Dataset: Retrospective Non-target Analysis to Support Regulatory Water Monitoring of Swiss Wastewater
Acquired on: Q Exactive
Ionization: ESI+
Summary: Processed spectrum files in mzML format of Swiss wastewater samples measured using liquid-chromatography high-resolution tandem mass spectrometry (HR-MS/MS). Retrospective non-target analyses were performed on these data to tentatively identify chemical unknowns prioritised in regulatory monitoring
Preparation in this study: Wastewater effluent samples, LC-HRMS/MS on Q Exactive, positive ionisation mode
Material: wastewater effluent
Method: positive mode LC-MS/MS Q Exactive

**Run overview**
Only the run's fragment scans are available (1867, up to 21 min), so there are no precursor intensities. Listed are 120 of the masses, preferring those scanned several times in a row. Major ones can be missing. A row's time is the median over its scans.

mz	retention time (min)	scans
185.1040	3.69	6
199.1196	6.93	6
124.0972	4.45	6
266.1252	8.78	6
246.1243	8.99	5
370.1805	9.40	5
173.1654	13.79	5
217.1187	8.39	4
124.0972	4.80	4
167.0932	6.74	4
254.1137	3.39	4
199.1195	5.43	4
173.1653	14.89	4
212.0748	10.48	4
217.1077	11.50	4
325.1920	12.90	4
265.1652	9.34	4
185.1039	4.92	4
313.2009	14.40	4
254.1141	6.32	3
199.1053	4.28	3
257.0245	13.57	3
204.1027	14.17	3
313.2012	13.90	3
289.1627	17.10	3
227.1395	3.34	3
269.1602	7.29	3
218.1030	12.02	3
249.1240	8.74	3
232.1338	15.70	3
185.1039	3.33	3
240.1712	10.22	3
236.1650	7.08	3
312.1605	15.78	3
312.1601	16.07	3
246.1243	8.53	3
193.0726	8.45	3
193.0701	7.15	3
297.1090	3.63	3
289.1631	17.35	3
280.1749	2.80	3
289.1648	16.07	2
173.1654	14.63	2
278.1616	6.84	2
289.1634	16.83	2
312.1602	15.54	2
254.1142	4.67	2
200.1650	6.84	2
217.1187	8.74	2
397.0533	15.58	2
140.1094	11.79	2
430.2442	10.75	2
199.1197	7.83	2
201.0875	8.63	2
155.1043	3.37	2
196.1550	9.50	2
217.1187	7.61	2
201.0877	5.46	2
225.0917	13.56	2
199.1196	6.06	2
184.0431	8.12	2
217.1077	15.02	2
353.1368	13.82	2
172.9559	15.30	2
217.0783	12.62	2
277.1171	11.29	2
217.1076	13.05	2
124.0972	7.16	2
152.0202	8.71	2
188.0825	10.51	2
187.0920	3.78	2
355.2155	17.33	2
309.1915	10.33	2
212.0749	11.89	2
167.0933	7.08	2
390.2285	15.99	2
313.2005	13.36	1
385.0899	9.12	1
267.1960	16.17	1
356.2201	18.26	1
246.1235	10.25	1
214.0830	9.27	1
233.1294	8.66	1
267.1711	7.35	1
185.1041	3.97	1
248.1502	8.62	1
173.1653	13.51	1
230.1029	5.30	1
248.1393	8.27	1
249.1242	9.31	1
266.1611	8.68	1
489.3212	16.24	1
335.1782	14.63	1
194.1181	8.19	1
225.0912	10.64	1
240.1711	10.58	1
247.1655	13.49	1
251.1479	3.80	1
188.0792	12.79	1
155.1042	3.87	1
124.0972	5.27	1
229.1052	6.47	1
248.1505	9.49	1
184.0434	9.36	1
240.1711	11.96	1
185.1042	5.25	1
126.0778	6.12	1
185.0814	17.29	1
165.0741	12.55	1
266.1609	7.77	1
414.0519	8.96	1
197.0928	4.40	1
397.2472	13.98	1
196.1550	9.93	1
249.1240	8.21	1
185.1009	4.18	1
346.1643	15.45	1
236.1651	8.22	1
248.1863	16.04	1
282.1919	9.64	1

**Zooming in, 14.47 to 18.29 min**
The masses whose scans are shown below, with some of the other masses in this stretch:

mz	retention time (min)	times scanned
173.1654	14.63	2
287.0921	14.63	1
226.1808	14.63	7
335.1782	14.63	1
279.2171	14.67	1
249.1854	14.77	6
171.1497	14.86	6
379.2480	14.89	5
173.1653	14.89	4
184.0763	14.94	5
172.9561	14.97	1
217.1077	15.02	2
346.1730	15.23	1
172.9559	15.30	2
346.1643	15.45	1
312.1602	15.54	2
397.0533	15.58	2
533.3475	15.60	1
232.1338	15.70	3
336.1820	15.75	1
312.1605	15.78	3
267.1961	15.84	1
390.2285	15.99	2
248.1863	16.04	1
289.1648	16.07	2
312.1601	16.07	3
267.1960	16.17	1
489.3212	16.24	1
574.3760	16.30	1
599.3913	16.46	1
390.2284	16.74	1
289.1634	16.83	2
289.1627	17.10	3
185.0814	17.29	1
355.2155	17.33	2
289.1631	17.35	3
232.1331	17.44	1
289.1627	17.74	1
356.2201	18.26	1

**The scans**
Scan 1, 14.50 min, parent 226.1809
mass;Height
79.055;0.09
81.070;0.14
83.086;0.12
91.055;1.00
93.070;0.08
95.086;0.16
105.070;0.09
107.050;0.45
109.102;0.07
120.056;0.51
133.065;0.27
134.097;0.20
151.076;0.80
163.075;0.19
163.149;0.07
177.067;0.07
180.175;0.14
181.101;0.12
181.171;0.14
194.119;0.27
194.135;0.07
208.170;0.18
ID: Likely formula C13H23NO2 ([M+H]+, ion C13H24NO2+).

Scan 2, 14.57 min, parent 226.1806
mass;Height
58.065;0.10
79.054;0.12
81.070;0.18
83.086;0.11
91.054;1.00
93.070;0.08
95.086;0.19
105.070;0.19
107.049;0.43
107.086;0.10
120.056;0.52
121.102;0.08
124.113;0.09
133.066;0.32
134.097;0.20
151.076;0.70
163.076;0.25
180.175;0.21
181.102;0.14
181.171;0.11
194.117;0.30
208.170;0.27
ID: Likely formula C13H23NO2 ([M+H]+, ion C13H24NO2+). (p = 0.82).
Annotated peaks:
  208.170 = C13H22NO+ (loss of H2O)
  180.175 = C12H22N+ (loss of CH2O2)
  124.113 = C8H14N+ (loss of C5H10O2)
  121.102 = C9H13+ (loss of C4H11NO2)
  107.086 = C8H11+ (loss of C5H13NO2)
  107.049 = C7H7O+
  105.070 = C8H9+
  95.086 = C7H11+ (loss of C6H13NO2)
  93.070 = C7H9+ (loss of C6H15NO2)
  91.054 = C7H7+
  83.086 = C6H11+ (loss of C7H13NO2)
  81.070 = C6H9+ (loss of C7H15NO2)
  79.054 = C6H7+ (loss of C7H17NO2)
  58.065 = C3H8N+ (loss of C10H16O2)

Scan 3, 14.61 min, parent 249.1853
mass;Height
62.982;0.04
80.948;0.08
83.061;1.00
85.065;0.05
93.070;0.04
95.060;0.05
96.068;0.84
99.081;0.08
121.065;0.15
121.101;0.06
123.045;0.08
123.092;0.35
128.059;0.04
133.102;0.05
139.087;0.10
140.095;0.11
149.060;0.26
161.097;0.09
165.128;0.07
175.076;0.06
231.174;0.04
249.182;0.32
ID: Ion formula C16H25O2+; adduct and structure open. A better scan would help confirm this.

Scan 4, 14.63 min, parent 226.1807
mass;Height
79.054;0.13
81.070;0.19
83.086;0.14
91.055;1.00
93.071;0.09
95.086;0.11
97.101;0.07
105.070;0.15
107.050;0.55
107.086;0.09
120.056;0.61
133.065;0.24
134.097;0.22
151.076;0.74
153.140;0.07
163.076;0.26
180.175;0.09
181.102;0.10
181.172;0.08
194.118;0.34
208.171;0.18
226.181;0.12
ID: Likely formula C13H23NO2 ([M+H]+, ion C13H24NO2+). (p = 0.81).
Annotated peaks:
  226.181 = precursor
  208.171 = C13H22NO+ (loss of H2O)
  180.175 = C12H22N+ (loss of CH2O2)
  107.086 = C8H11+ (loss of C5H13NO2)
  107.050 = C7H7O+
  105.070 = C8H9+
  97.101 = C7H13+ (loss of C6H11NO2)
  95.086 = C7H11+ (loss of C6H13NO2)
  93.071 = C7H9+ (loss of C6H15NO2)
  91.055 = C7H7+
  83.086 = C6H11+ (loss of C7H13NO2)
  81.070 = C6H9+ (loss of C7H15NO2)
  79.054 = C6H7+ (loss of C7H17NO2)

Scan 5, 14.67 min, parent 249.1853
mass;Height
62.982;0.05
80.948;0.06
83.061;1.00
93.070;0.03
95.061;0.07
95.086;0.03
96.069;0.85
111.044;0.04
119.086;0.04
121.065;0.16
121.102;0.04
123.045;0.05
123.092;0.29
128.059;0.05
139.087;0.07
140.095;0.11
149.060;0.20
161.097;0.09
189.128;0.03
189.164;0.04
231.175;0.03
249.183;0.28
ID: Ion formula C16H25O2+; adduct and structure open. A better scan would help confirm this.

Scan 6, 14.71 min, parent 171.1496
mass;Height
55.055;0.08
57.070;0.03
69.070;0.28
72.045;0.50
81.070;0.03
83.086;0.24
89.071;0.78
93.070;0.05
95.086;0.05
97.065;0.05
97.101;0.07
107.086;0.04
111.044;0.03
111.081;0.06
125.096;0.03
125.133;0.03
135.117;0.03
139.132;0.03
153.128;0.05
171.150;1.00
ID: Tentatively 3-Cyclohexyl-1,1-dimethylurea, CN(C)C(=O)NC1CCCCC1 (C9H18N2O, [M+H]+). (p = 0.60).
Ranked candidates for C9H18N2O [M+H]+:
  0.60 3-Cyclohexyl-1,1-dimethylurea, CN(C)C(=O)NC1CCCCC1
  0.40 other
Annotated peaks:
  171.150 = precursor
  111.081 = C7H11O+ (loss of C2H8N2)
  107.086 = C8H11+
  97.101 = C7H13+ (loss of C2H6N2O)
  97.065 = C6H9O+ (loss of C3H10N2)
  95.086 = C7H11+ (loss of C2H8N2O)
  93.070 = C7H9+
  89.071 = C3H9N2O+ (loss of C6H10)
  83.086 = C6H11+ (loss of C3H8N2O)
  72.045 = C3H6NO+ (loss of C6H13N)
  69.070 = C5H9+ (loss of C4H10N2O)
  55.055 = C4H7+ (loss of C5H12N2O)

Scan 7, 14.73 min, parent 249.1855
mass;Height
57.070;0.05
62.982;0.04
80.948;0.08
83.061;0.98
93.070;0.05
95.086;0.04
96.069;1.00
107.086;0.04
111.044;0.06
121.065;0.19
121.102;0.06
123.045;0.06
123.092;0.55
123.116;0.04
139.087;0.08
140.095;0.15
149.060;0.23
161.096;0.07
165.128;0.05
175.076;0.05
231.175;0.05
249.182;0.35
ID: Ion formula C16H25O2+; adduct and structure open. A better scan would help confirm this.

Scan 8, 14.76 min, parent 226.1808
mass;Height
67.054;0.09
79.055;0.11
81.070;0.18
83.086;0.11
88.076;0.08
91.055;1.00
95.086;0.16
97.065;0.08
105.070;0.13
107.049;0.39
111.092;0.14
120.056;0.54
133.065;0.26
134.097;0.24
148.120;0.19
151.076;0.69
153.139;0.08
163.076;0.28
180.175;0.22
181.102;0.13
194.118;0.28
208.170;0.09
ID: Likely formula C13H23NO2 ([M+H]+, ion C13H24NO2+).

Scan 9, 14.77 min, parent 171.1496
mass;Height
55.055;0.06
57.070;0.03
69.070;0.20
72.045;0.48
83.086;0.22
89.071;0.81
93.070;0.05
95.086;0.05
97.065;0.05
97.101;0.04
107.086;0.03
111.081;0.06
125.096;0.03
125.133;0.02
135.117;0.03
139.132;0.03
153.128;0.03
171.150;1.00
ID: Tentatively 3-Cyclohexyl-1,1-dimethylurea, CN(C)C(=O)NC1CCCCC1 (C9H18N2O, [M+H]+). (p = 0.60).
Ranked candidates for C9H18N2O [M+H]+:
  0.60 3-Cyclohexyl-1,1-dimethylurea, CN(C)C(=O)NC1CCCCC1
  0.40 other
Annotated peaks:
  171.150 = precursor
  111.081 = C7H11O+ (loss of C2H8N2)
  107.086 = C8H11+
  97.101 = C7H13+ (loss of C2H6N2O)
  97.065 = C6H9O+ (loss of C3H10N2)
  95.086 = C7H11+ (loss of C2H8N2O)
  93.070 = C7H9+
  89.071 = C3H9N2O+ (loss of C6H10)
  83.086 = C6H11+ (loss of C3H8N2O)
  72.045 = C3H6NO+ (loss of C6H13N)
  69.070 = C5H9+ (loss of C4H10N2O)
  55.055 = C4H7+ (loss of C5H12N2O)

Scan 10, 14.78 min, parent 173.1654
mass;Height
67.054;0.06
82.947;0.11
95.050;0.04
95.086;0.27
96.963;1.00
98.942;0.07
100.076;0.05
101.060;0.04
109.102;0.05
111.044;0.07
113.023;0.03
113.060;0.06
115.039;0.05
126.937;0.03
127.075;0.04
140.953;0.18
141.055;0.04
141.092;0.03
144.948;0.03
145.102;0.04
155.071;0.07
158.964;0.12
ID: Likely formula C9H20N2O ([M+H]+, ion C9H21N2O+).

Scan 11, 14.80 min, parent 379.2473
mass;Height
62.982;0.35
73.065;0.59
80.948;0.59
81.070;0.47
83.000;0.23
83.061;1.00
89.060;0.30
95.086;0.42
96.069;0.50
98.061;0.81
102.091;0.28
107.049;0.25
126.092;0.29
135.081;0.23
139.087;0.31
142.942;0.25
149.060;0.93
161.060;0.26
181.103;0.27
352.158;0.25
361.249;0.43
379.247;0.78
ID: Low-mass fragments fit 139.087 C7H11N2O+, 126.092 C7H12NO+, 107.049 C7H7O+, 102.091 C5H12NO+, 98.061 C5H8NO+, 95.086 C7H11+, 89.060 C4H9O2+, 83.061 C4H7N2+, 81.070 C6H9+, 73.065 C4H9O+. Commonly read as 89.060 (polyethylene glycol unit), though other structures fit.

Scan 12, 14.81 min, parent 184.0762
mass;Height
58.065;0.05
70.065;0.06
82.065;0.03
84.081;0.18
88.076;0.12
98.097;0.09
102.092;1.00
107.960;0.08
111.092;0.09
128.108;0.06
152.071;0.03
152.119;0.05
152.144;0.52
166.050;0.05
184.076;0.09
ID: Low-mass fragments fit 111.092 C6H11N2+, 88.076 C4H10NO+, 58.065 C3H8N+.

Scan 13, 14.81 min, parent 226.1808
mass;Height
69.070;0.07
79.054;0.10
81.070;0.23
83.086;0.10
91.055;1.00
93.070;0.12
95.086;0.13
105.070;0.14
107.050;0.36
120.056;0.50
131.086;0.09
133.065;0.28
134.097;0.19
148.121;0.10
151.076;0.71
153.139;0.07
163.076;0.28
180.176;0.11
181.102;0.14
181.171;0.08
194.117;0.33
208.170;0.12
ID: Likely formula C13H23NO2 ([M+H]+, ion C13H24NO2+).

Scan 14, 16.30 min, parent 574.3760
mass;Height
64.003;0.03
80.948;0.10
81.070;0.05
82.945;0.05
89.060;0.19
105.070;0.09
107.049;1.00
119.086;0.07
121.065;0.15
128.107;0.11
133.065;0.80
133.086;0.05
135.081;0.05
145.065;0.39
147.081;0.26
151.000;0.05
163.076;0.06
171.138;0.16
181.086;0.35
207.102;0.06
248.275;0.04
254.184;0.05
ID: Candidate ion formulas, none certain: C33H52NO7+ 0.74. Assuming C33H52NO7+: assigned product ions: 207.102 C12H15O3+, 181.086 C10H13O3+, 171.138 C10H19O2+, 163.076 C10H11O2+, 147.081 C10H11O+, 145.065 C10H9O+, 135.081 C9H11O+, 133.065 C9H9O+, 128.107 C7H14NO+, 121.065 C8H9O+, 119.086 C9H11+, 107.049 C7H7O+, 105.070 C8H9+, 81.070 C6H9+.

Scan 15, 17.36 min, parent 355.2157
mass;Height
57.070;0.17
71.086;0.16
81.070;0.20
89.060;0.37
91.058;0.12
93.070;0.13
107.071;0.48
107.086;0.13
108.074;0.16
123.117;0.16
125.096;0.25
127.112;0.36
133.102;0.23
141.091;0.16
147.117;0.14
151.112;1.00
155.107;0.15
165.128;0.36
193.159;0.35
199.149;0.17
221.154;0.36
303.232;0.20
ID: Tentatively 2-(2-dodecoxyethoxy)ethyl hydrogen sulfate, CCCCCCCCCCCCOCCOCCOS(=O)(=O)O or a related isomer (C16H34O6S, [M+H]+). (p = 0.67). Likely class: Organic sulfuric acids and derivatives. A better scan would help confirm this.
Annotated peaks:
  221.154 = C14H21O2+
  193.159 = C13H21O+
  165.128 = C11H17O+
  155.107 = C9H15O2+
  151.112 = C10H15O+
  147.117 = C11H15+
  141.091 = C8H13O2+
  133.102 = C10H13+
  127.112 = C8H15O+
  125.096 = C8H13O+
  123.117 = C9H15+
  107.086 = C8H11+
  107.071 = C4H11O3+
  93.070 = C7H9+
  91.058 = C4H11S+
  89.060 = C4H9O2+
  81.070 = C6H9+
  71.086 = C5H11+
  57.070 = C4H9+

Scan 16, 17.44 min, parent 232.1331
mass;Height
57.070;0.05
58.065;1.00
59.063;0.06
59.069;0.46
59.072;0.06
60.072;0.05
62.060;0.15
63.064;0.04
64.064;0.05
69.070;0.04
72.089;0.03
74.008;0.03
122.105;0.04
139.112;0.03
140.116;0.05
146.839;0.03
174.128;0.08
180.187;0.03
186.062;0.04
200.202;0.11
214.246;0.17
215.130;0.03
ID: Tentative composition C14H18NO2+. (p = 0.55).
Annotated peaks:
  174.128 = C12H16N+ (loss of C2H2O2)
  69.070 = C5H9+ (loss of C9H9NO2)
  62.060 = C2H8NO+ (loss of C12H10O)
  58.065 = C3H8N+ (loss of C11H10O2)
  57.070 = C4H9+ (loss of C10H9NO2)

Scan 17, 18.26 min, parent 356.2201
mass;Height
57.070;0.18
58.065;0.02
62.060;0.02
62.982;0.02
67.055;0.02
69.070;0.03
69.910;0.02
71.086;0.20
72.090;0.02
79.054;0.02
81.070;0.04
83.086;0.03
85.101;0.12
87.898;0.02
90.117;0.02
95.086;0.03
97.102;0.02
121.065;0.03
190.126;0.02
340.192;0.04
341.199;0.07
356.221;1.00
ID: Low-mass fragments fit 121.065 C8H9O+, 97.102 C7H13+, 95.086 C7H11+, 85.101 C6H13+, 83.086 C6H11+, 81.070 C6H9+, 79.054 C6H7+, 71.086 C5H11+, 69.070 C5H9+, 67.055 C5H7+, 62.060 C2H8NO+, 58.065 C3H8N+, 57.070 C4H9+.

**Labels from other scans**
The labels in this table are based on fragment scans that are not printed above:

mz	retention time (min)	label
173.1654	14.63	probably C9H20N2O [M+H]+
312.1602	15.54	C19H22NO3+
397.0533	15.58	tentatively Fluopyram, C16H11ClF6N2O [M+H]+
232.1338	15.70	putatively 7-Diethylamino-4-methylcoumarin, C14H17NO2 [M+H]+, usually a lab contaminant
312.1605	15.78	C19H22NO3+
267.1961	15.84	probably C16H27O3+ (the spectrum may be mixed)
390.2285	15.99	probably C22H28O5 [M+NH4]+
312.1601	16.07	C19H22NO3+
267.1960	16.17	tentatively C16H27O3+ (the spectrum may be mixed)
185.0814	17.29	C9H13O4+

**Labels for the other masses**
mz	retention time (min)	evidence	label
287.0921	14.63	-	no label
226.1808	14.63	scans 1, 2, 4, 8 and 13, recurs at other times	probably C13H23NO2 [M+H]+ (perhaps background, or a peak's tail)
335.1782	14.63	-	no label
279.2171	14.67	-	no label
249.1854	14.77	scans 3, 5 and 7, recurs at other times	probably C16H25O2+ (perhaps background, or a peak's tail)
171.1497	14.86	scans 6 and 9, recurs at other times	tentatively 3-Cyclohexyl-1,1-dimethylurea, C9H18N2O [M+H]+ (perhaps background, or a peak's tail)
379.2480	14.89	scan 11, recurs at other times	no label (perhaps background, or a peak's tail)
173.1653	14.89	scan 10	probably C9H20N2O [M+H]+
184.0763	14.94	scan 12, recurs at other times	no label (perhaps background, or a peak's tail)
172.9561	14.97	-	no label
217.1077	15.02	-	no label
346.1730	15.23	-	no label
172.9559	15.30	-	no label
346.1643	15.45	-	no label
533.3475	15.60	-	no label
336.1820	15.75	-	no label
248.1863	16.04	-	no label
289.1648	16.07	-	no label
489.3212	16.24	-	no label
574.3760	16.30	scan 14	no label
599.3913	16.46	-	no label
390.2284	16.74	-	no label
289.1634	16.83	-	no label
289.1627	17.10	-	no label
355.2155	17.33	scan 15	tentatively 2-(2-dodecoxyethoxy)ethyl hydrogen sulfate or an isomer, C16H34O6S [M+H]+, usually a lab contaminant
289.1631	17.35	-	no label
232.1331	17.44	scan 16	tentatively C14H18NO2+
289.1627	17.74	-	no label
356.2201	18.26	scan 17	no label